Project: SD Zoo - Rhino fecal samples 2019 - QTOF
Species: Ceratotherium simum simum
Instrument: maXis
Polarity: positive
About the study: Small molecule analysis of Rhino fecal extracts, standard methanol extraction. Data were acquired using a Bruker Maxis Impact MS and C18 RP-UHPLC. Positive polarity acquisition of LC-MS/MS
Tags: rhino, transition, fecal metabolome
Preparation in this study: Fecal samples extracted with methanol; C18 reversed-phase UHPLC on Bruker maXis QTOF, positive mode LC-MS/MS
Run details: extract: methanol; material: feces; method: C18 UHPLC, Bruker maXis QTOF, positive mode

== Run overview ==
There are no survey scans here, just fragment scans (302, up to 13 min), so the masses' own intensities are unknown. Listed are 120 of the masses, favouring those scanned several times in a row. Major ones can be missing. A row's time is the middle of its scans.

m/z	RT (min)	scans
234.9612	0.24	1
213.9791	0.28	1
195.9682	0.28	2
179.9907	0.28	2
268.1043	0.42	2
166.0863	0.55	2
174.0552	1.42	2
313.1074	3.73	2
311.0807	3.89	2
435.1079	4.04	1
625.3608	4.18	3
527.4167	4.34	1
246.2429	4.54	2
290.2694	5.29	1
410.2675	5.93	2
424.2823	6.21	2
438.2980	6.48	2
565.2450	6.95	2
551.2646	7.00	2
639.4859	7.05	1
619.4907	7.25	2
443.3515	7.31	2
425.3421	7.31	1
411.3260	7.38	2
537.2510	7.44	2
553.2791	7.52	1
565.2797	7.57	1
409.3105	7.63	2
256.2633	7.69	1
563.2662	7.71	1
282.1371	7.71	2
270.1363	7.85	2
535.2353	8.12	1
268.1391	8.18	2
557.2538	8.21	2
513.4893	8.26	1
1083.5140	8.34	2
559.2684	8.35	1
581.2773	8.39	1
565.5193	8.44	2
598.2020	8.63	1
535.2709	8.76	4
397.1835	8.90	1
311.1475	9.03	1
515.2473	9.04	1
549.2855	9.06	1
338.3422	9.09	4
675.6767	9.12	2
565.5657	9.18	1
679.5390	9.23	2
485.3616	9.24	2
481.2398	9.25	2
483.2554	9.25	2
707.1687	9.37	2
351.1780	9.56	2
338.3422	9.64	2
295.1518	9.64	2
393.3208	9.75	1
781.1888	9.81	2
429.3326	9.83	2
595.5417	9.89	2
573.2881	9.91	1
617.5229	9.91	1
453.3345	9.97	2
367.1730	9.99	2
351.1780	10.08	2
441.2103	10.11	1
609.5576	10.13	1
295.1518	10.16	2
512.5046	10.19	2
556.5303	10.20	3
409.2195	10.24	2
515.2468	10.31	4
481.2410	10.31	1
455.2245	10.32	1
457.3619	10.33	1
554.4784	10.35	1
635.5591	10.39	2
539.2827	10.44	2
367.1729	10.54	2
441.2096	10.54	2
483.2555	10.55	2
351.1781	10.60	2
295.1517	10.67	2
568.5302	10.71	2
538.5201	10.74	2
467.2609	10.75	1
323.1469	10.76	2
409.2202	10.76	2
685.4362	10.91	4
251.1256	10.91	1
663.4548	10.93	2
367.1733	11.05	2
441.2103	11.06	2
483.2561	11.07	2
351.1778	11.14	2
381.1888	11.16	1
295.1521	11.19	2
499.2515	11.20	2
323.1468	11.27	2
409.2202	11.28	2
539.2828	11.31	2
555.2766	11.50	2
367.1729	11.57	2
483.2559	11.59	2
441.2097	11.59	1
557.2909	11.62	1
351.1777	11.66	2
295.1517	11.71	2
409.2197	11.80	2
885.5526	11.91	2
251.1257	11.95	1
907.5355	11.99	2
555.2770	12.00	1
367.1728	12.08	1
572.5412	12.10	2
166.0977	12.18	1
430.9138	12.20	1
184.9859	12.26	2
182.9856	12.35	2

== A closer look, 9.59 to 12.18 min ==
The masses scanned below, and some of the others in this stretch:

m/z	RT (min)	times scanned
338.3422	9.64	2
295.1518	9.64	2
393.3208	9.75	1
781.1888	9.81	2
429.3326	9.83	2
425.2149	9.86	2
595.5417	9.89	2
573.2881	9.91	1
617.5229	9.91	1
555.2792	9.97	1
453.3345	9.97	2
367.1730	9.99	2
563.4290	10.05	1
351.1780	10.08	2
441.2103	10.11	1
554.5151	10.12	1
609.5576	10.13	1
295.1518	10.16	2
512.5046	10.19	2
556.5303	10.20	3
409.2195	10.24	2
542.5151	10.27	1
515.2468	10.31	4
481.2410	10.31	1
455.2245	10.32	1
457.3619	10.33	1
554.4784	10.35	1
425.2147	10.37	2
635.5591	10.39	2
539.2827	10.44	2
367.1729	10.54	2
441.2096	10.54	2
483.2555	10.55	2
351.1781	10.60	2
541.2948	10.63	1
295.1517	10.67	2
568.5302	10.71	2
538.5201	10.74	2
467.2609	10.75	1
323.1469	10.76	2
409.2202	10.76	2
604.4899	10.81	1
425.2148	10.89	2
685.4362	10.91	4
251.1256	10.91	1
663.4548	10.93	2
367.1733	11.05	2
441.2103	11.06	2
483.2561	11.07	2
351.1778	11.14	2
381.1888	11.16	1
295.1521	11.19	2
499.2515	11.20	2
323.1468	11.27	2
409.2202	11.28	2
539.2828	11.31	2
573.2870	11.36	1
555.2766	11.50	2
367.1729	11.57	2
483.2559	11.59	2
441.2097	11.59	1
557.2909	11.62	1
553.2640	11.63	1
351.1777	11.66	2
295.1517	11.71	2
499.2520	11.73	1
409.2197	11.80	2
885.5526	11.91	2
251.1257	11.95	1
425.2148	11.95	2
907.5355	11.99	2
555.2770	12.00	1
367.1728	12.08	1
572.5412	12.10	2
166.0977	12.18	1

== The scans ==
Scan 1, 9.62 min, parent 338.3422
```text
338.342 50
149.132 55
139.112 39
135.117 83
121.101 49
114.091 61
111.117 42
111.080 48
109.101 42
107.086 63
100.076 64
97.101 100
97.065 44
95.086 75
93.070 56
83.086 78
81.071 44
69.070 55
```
Likely formula C22H43NO ([M+H]+, ion C22H44NO+). (p = 0.95). Class: Fatty Acyls.
Peak formulas, by exact mass:
338.342 C22H44NO+ precursor
149.132 C11H17+
139.112 C9H15O+
135.117 C10H15+
121.101 C9H13+
114.091 C6H12NO+
111.117 C8H15+
111.080 C7H11O+
109.101 C8H13+
107.086 C8H11+
100.076 C5H10NO+
97.101 C7H13+
97.065 C6H9O+
95.086 C7H11+
93.070 C7H9+
83.086 C6H11+
81.071 C6H9+
69.070 C5H9+

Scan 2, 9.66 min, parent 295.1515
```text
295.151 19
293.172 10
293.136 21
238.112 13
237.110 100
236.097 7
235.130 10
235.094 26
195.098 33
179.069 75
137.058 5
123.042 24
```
Ion formula probably C14H24NaO5+. (p = 0.80).
Peak formulas, by exact mass:
235.130 C12H20NaO3+ (loss of C2H4O2)
235.094 C11H16NaO4+ (loss of C3H8O)
Possible structures for C14H24O5 [M+Na]+ (probability):
1,2-bis[(4S)-2,2-dimethyl-1,3-dioxolan-4-yl]but-3-en-2-ol, C=CC(O)(CC1COC(C)(C)O1)C1COC(C)(C)O1 16%
none of these 84%

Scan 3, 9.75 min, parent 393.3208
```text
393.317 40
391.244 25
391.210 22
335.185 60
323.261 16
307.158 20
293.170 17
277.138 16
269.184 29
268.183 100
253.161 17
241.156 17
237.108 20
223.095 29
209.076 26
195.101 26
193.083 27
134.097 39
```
Low-mass fragments fit 134.097 C9H12N+. No formula scored well. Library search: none.

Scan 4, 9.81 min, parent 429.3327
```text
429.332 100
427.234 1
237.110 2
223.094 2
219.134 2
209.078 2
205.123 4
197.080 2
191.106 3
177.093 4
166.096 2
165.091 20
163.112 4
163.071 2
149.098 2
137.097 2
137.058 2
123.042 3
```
Low-mass fragments fit 137.097 C9H13O+. No formula scored well. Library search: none.

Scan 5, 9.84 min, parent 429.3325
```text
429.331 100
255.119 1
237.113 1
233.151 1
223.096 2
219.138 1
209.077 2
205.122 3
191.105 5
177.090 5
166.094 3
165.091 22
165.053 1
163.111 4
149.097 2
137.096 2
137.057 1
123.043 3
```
Tentative formulas, best first: C23H45N2O5+ 0.42. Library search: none.

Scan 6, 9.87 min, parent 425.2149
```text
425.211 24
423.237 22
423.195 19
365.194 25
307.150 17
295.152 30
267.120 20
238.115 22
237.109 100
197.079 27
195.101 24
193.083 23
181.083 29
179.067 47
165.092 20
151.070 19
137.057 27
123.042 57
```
Likely formula C20H34O8 ([M+Na]+, ion C20H34NaO8+). (p = 0.89).
Peak formulas, by exact mass:
425.211 C20H34NaO8+ precursor
365.194 C18H30NaO6+ (loss of C2H4O2)
307.150 C15H24NaO5+
267.120 C12H20NaO5+
165.092 C10H13O2+

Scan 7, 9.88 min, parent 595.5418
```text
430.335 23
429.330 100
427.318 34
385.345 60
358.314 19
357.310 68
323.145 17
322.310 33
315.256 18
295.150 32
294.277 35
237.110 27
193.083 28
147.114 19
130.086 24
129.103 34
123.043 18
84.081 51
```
Composition C36H71N2O4+; not identified further.

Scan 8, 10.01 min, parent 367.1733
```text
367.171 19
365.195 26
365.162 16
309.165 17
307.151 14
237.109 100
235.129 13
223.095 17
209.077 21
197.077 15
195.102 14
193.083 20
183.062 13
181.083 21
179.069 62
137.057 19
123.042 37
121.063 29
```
Likely formula C17H28O7 ([M+Na]+, ion C17H28NaO7+). A better scan would help confirm this. (p = 0.74).
Peak formulas, by exact mass:
367.171 C17H28NaO7+ precursor
307.151 C15H24NaO5+ (loss of C2H4O2)
235.129 C12H20NaO3+
183.062 C7H12NaO4+
121.063 C6H10NaO+

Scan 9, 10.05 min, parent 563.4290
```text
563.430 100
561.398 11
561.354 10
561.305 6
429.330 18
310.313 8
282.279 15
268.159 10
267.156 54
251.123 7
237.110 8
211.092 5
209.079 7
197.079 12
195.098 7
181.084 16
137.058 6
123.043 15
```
No formula scored well. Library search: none.

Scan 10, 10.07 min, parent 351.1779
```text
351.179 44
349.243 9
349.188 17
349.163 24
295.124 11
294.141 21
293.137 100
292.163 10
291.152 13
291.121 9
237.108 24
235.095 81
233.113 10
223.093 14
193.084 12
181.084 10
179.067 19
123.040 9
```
Likely formula C17H28O6 ([M+Na]+, ion C17H28NaO6+). (p = 0.82).
Peak formulas, by exact mass:
351.179 C17H28NaO6+ precursor
291.121 C14H20NaO5+ (loss of C3H8O)
235.095 C11H16NaO4+
233.113 C12H18NaO3+
223.093 C10H16NaO4+

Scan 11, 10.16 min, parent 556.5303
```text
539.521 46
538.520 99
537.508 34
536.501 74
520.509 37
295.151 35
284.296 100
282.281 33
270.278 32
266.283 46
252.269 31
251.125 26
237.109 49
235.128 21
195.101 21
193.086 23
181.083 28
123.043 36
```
Likely formula C34H69NO4 ([M+H]+, ion C34H70NO4+).

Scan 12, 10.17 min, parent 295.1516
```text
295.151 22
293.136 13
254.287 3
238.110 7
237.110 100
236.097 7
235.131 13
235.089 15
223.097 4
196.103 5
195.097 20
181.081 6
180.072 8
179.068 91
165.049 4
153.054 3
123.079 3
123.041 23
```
Ion formula probably C14H24NaO5+. (p = 0.80).
Peak formulas, by exact mass:
235.131 C12H20NaO3+ (loss of C2H4O2)
Possible structures for C14H24O5 [M+Na]+ (probability):
1,2-bis[(4S)-2,2-dimethyl-1,3-dioxolan-4-yl]but-3-en-2-ol, C=CC(O)(CC1COC(C)(C)O1)C1COC(C)(C)O1 16%
none of these 84%

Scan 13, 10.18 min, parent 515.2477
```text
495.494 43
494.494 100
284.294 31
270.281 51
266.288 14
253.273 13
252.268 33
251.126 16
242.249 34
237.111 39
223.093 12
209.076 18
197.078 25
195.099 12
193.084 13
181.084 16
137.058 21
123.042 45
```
Ion formula probably C21H35N6O9+. The call may need more than this one scan. (p = 0.70).
Peak formulas, by exact mass:
242.249 C15H32NO+

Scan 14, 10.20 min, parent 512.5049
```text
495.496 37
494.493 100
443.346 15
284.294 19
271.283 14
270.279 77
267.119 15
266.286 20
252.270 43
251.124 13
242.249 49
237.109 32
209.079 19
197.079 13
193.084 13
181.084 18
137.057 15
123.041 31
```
Likely formula C32H65NO3 ([M+H]+, ion C32H66NO3+). (p = 0.83). Class: Sphingolipids.
Peak formulas, by exact mass:
494.493 C32H64NO2+ (loss of H2O)
284.294 C18H38NO+
270.279 C17H36NO+
266.286 C18H36N+
252.270 C17H34N+
242.249 C15H32NO+

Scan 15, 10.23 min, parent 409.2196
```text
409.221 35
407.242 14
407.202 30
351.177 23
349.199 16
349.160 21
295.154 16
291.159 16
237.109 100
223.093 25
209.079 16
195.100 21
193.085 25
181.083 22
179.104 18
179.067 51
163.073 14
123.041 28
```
Ion formula probably C20H34NaO7+. The call may need more than this one scan. (p = 0.69).
Peak formulas, by exact mass:
409.221 C20H34NaO7+ precursor
351.177 C17H28NaO6+ (loss of C3H6O)
349.199 C18H30NaO5+ (loss of C2H4O2)
349.160 C17H26NaO6+ (loss of C3H8O)
291.159 C17H23O4+
223.093 C10H16NaO4+
179.104 C9H16NaO2+
163.073 C8H12NaO2+

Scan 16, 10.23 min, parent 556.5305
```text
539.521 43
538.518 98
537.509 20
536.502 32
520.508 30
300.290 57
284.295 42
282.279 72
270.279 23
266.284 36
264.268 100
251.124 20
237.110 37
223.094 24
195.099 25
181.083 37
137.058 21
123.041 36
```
A weak lead: Cer 34:0;O3, C34H69NO4, [M+H]+. (p = 0.50).
Peak formulas, by exact mass:
538.518 C34H68NO3+ (loss of H2O)
520.508 C34H66NO2+ (loss of 2 H2O)
300.290 C18H38NO2+
284.295 C18H38NO+
282.279 C18H36NO+
270.279 C17H36NO+
266.284 C18H36N+
264.268 C18H34N+

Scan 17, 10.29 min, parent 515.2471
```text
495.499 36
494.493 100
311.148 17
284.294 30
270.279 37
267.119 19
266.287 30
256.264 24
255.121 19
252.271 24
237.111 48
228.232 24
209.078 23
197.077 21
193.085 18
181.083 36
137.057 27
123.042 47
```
Ion formula probably C23H40NaO11+. A better scan would help confirm this. (p = 0.66)

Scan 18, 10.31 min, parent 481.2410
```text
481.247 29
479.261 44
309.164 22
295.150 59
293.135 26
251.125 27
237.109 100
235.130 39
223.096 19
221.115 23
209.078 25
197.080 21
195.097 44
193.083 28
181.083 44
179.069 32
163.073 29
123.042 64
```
No formula scored well. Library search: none.

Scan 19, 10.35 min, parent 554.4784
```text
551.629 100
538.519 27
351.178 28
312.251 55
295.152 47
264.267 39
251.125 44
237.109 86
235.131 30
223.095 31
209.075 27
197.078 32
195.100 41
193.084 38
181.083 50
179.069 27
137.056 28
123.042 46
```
No formula scored well. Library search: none.

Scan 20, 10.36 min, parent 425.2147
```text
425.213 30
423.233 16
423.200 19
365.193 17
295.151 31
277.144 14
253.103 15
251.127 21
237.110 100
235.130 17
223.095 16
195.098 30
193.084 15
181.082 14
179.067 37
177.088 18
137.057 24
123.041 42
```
Likely formula C20H34O8 ([M+Na]+, ion C20H34NaO8+). (p = 0.91).
Peak formulas, by exact mass:
425.213 C20H34NaO8+ precursor
365.193 C18H30NaO6+ (loss of C2H4O2)
235.130 C12H20NaO3+
177.088 C9H14NaO2+

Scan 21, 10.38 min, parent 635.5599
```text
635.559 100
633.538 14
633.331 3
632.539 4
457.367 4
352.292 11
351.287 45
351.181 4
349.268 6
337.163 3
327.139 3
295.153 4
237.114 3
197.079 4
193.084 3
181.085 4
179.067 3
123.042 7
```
Ion formula probably C40H75O5+. (p = 0.57).
Peak formulas, by exact mass:
635.559 C40H75O5+ precursor
351.287 C22H39O3+

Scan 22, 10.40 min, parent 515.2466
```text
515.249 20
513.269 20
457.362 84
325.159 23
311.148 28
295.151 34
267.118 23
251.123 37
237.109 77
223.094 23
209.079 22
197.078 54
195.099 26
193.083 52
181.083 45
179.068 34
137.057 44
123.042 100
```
Likely formula C23H40O11 ([M+Na]+, ion C23H40NaO11+). A better scan would help confirm this. (p = 0.70).
Peak formulas, by exact mass:
515.249 C23H40NaO11+ precursor
267.118 C21H15+
223.094 C10H16NaO4+

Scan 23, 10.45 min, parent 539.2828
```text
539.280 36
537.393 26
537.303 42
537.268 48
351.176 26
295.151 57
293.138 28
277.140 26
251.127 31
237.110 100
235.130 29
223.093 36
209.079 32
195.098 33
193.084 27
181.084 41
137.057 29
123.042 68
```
Tentative formulas, best first: C26H44NaO10+ 0.11. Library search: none.

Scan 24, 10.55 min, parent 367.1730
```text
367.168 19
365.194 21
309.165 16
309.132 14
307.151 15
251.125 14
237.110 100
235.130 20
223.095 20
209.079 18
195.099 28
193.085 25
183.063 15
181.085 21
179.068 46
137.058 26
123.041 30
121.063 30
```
Likely formula C17H28O7 ([M+Na]+, ion C17H28NaO7+). A better scan would help confirm this. (p = 0.74).
Peak formulas, by exact mass:
309.165 C15H26NaO5+ (loss of C2H2O2)
307.151 C15H24NaO5+ (loss of C2H4O2)
251.125 C12H20NaO4+
235.130 C12H20NaO3+
223.095 C10H16NaO4+
183.063 C7H12NaO4+
121.063 C6H10NaO+

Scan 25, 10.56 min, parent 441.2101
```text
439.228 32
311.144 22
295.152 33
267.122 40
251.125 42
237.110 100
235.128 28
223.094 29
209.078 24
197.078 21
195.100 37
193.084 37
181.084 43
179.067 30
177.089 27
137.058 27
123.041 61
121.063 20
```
Likely formula C20H34O9 ([M+Na]+, ion C20H34NaO9+). (p = 0.84).
Peak formulas, by exact mass:
251.125 C12H20NaO4+
223.094 C10H16NaO4+
177.089 C9H14NaO2+
121.063 C6H10NaO+

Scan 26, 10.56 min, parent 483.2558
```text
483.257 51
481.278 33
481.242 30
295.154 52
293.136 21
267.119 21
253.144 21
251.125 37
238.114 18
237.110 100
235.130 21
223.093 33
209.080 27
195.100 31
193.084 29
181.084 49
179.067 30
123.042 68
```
Ion formula probably C23H40NaO9+. A better scan would help confirm this. (p = 0.56).
Peak formulas, by exact mass:
483.257 C23H40NaO9+ precursor
293.136 C14H22NaO5+
267.119 C12H20NaO5+
253.144 C14H21O4+
251.125 C12H20NaO4+
235.130 C12H20NaO3+
223.093 C10H16NaO4+

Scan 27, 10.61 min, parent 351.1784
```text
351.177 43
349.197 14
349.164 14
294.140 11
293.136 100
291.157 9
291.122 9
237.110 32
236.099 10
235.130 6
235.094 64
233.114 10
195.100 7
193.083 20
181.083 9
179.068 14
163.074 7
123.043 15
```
Likely formula C17H28O6 ([M+Na]+, ion C17H28NaO6+). (p = 0.84).
Peak formulas, by exact mass:
351.177 C17H28NaO6+ precursor
293.136 C14H22NaO5+ (loss of C3H6O)
291.157 C15H24NaO4+ (loss of C2H4O2)
291.122 C14H20NaO5+ (loss of C3H8O)
235.130 C12H20NaO3+
235.094 C11H16NaO4+
233.114 C12H18NaO3+
163.074 C8H12NaO2+

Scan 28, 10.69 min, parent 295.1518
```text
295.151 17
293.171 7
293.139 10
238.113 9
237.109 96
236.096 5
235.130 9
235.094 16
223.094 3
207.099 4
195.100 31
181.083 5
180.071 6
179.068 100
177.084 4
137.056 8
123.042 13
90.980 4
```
Ion formula probably C14H24NaO5+. (p = 0.80).
Peak formulas, by exact mass:
235.130 C12H20NaO3+ (loss of C2H4O2)
235.094 C11H16NaO4+ (loss of C3H8O)
Possible structures for C14H24O5 [M+Na]+ (probability):
1,2-bis[(4S)-2,2-dimethyl-1,3-dioxolan-4-yl]but-3-en-2-ol, C=CC(O)(CC1COC(C)(C)O1)C1COC(C)(C)O1 16%
none of these 84%

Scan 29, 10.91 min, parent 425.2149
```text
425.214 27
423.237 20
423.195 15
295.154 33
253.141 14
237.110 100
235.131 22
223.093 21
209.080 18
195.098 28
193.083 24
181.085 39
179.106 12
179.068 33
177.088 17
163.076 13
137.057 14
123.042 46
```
Likely formula C20H34O8 ([M+Na]+, ion C20H34NaO8+). (p = 0.90).
Peak formulas, by exact mass:
425.214 C20H34NaO8+ precursor
253.141 C12H22NaO4+
223.093 C10H16NaO4+
179.106 C11H15O2+
177.088 C9H14NaO2+
163.076 C10H11O2+

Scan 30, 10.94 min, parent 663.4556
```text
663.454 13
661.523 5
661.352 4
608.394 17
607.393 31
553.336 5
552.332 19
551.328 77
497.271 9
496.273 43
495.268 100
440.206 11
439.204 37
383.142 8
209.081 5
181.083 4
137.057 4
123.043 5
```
Putatively Tris(2,4-di-tert-butylphenyl)phosphate (C42H63O4P, [M+H]+): CC(C)(C)c1cc(C(C)(C)C)ccc1OP(=O)(Oc1ccc(C(C)(C)C)cc1C(C)(C)C)Oc1ccc(C(C)(C)C)cc1C(C)(C)C No standard was run, so an isomer is possible. (Organic phosphoric acids and derivatives).
Peak formulas, by exact mass:
663.454 C42H64O4P+ precursor
607.393 C38H56O4P+ (loss of C4H8)
551.328 C34H48O4P+
495.268 C30H40O4P+
439.204 C26H32O4P+
383.142 C22H24O4P+

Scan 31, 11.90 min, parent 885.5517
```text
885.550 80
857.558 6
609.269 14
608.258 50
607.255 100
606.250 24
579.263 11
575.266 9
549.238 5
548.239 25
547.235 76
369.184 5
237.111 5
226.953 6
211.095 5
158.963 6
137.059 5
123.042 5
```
Likely formula C55H72N4O6 ([M+H]+, ion C55H73N4O6+). (p = 0.87). Class: Tetrapyrroles and derivatives.
Peak formulas, by exact mass:
885.550 C55H73N4O6+ precursor
857.558 C54H73N4O5+ (loss of CO)
609.269 C35H37N4O6+
607.255 C35H35N4O6+
579.263 C34H35N4O5+
575.266 C35H35N4O4+
547.235 C33H31N4O4+
369.184 C26H25O2+

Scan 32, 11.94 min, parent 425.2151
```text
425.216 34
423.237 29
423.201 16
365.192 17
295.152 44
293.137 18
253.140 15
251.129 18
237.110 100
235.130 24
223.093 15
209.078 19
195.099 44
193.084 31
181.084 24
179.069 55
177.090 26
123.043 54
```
Likely formula C20H34O8 ([M+Na]+, ion C20H34NaO8+). (p = 0.90).
Peak formulas, by exact mass:
425.216 C20H34NaO8+ precursor
365.192 C18H30NaO6+ (loss of C2H4O2)
293.137 C14H22NaO5+
253.140 C12H22NaO4+
251.129 C14H19O4+
235.130 C12H20NaO3+
223.093 C10H16NaO4+

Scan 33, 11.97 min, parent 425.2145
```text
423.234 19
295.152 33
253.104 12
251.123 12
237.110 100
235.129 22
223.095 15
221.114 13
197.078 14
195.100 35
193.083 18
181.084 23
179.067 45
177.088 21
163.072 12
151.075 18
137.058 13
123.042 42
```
Likely formula C20H34O8 ([M+Na]+, ion C20H34NaO8+). (p = 0.91).
Peak formulas, by exact mass:
253.104 C11H18NaO5+
235.129 C12H20NaO3+
221.114 C11H18NaO3+
177.088 C9H14NaO2+
163.072 C8H12NaO2+
151.075 C9H11O2+

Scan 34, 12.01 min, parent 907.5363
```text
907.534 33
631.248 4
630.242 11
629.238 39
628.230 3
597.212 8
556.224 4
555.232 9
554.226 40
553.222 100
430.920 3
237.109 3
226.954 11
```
Ion formula probably C55H72N4NaO6+. (p = 0.51).
Peak formulas, by exact mass:
907.534 C55H72N4NaO6+ precursor
597.212 C34H30N4NaO5+
Possible structures for C55H72N4O6 [M+Na]+ (probability):
Pheophytin-b, C=Cc1c(C)c2cc3nc(c4c5[nH]c(cc6nc(cc1[nH]2)C(C=O)=C6CC)c(C)c5C(=O)C4C(=O)OC)C(CCC(=O)OCC=C(C)CCCC(C)CCCC(C)CCCC(C)C)C3C 12%
none of these 88%

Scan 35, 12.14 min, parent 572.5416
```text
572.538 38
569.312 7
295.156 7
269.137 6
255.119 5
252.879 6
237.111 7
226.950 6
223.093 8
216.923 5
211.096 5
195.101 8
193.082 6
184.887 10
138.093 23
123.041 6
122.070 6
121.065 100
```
Composition C38H70NO2+; not identified further. (p = 0.98). Class: Phenols.
Peak formulas, by exact mass:
572.538 C38H70NO2+ precursor
121.065 C8H9O+

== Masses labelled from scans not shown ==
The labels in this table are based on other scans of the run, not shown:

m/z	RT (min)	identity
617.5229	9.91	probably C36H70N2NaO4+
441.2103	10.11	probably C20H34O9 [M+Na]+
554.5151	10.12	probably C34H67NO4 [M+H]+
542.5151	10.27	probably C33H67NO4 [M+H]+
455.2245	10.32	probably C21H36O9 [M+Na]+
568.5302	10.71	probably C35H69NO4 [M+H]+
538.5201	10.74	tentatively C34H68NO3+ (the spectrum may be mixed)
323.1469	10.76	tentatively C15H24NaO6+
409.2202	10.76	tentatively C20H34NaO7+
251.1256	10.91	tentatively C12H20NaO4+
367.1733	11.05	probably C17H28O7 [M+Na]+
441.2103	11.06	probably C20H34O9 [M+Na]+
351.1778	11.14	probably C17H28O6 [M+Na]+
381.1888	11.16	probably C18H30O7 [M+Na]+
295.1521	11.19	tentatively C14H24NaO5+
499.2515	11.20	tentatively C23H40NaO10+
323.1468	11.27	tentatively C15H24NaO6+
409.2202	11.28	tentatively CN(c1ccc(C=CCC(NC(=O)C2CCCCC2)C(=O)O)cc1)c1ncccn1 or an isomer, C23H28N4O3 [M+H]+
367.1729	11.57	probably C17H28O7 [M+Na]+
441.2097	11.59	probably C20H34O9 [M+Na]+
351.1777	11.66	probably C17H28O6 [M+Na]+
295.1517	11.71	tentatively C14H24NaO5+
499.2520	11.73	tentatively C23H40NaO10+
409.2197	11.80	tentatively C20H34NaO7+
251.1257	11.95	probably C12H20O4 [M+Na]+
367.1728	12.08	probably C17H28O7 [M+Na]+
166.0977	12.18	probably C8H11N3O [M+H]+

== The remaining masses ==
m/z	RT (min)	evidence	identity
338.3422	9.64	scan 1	probably C22H43NO [M+H]+
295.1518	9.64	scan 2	tentatively C14H24NaO5+
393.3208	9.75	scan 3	unknown
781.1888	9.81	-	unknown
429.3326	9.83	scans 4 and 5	unknown
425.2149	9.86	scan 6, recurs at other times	probably C20H34O8 [M+Na]+ (perhaps background, or a peak's tail)
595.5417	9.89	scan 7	probably C36H71N2O4+
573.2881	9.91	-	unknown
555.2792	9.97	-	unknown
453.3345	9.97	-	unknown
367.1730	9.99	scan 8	probably C17H28O7 [M+Na]+
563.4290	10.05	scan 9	unknown
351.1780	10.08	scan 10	probably C17H28O6 [M+Na]+
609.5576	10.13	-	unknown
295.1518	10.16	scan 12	tentatively C14H24NaO5+
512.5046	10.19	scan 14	probably C32H65NO3 [M+H]+
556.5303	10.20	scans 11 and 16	tentatively Cer 34:0;O3, C34H69NO4 [M+H]+
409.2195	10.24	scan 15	tentatively C20H34NaO7+
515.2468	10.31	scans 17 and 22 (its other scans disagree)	probably C23H40O11 [M+Na]+
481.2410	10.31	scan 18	unknown
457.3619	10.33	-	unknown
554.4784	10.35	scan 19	unknown
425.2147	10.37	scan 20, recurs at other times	probably C20H34O8 [M+Na]+ (perhaps background, or a peak's tail)
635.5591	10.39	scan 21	tentatively C40H75O5+
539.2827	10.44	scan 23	unknown
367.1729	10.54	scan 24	probably C17H28O7 [M+Na]+
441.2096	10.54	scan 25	probably C20H34O9 [M+Na]+
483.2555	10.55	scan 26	tentatively C23H40NaO9+
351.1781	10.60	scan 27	probably C17H28O6 [M+Na]+
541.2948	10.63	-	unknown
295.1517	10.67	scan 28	tentatively C14H24NaO5+
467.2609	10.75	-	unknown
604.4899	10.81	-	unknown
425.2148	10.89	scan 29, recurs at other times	probably C20H34O8 [M+Na]+ (perhaps background, or a peak's tail)
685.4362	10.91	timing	probably [M+Na]+ of the molecule that gives 663.4548 (putatively Tris(2,4-di-tert-butylphenyl)phosphate), usually a lab contaminant
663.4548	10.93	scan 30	putatively Tris(2,4-di-tert-butylphenyl)phosphate, C42H63O4P [M+H]+, usually a lab contaminant
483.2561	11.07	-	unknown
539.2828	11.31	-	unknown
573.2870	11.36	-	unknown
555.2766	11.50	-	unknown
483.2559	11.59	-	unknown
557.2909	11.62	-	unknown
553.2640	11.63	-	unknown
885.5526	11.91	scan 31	probably C55H72N4O6 [M+H]+
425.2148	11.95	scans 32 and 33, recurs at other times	probably C20H34O8 [M+Na]+ (perhaps background, or a peak's tail)
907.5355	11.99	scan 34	tentatively C55H72N4NaO6+
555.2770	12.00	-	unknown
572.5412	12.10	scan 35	C38H70NO2+

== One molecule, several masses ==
- At 10.93 min, 2 masses probably come from one molecule, putatively Tris(2,4-di-tert-butylphenyl)phosphate (C42H63O4P), usually a lab contaminant: 663.4548 [M+H]+ and 685.4362 [M+Na]+.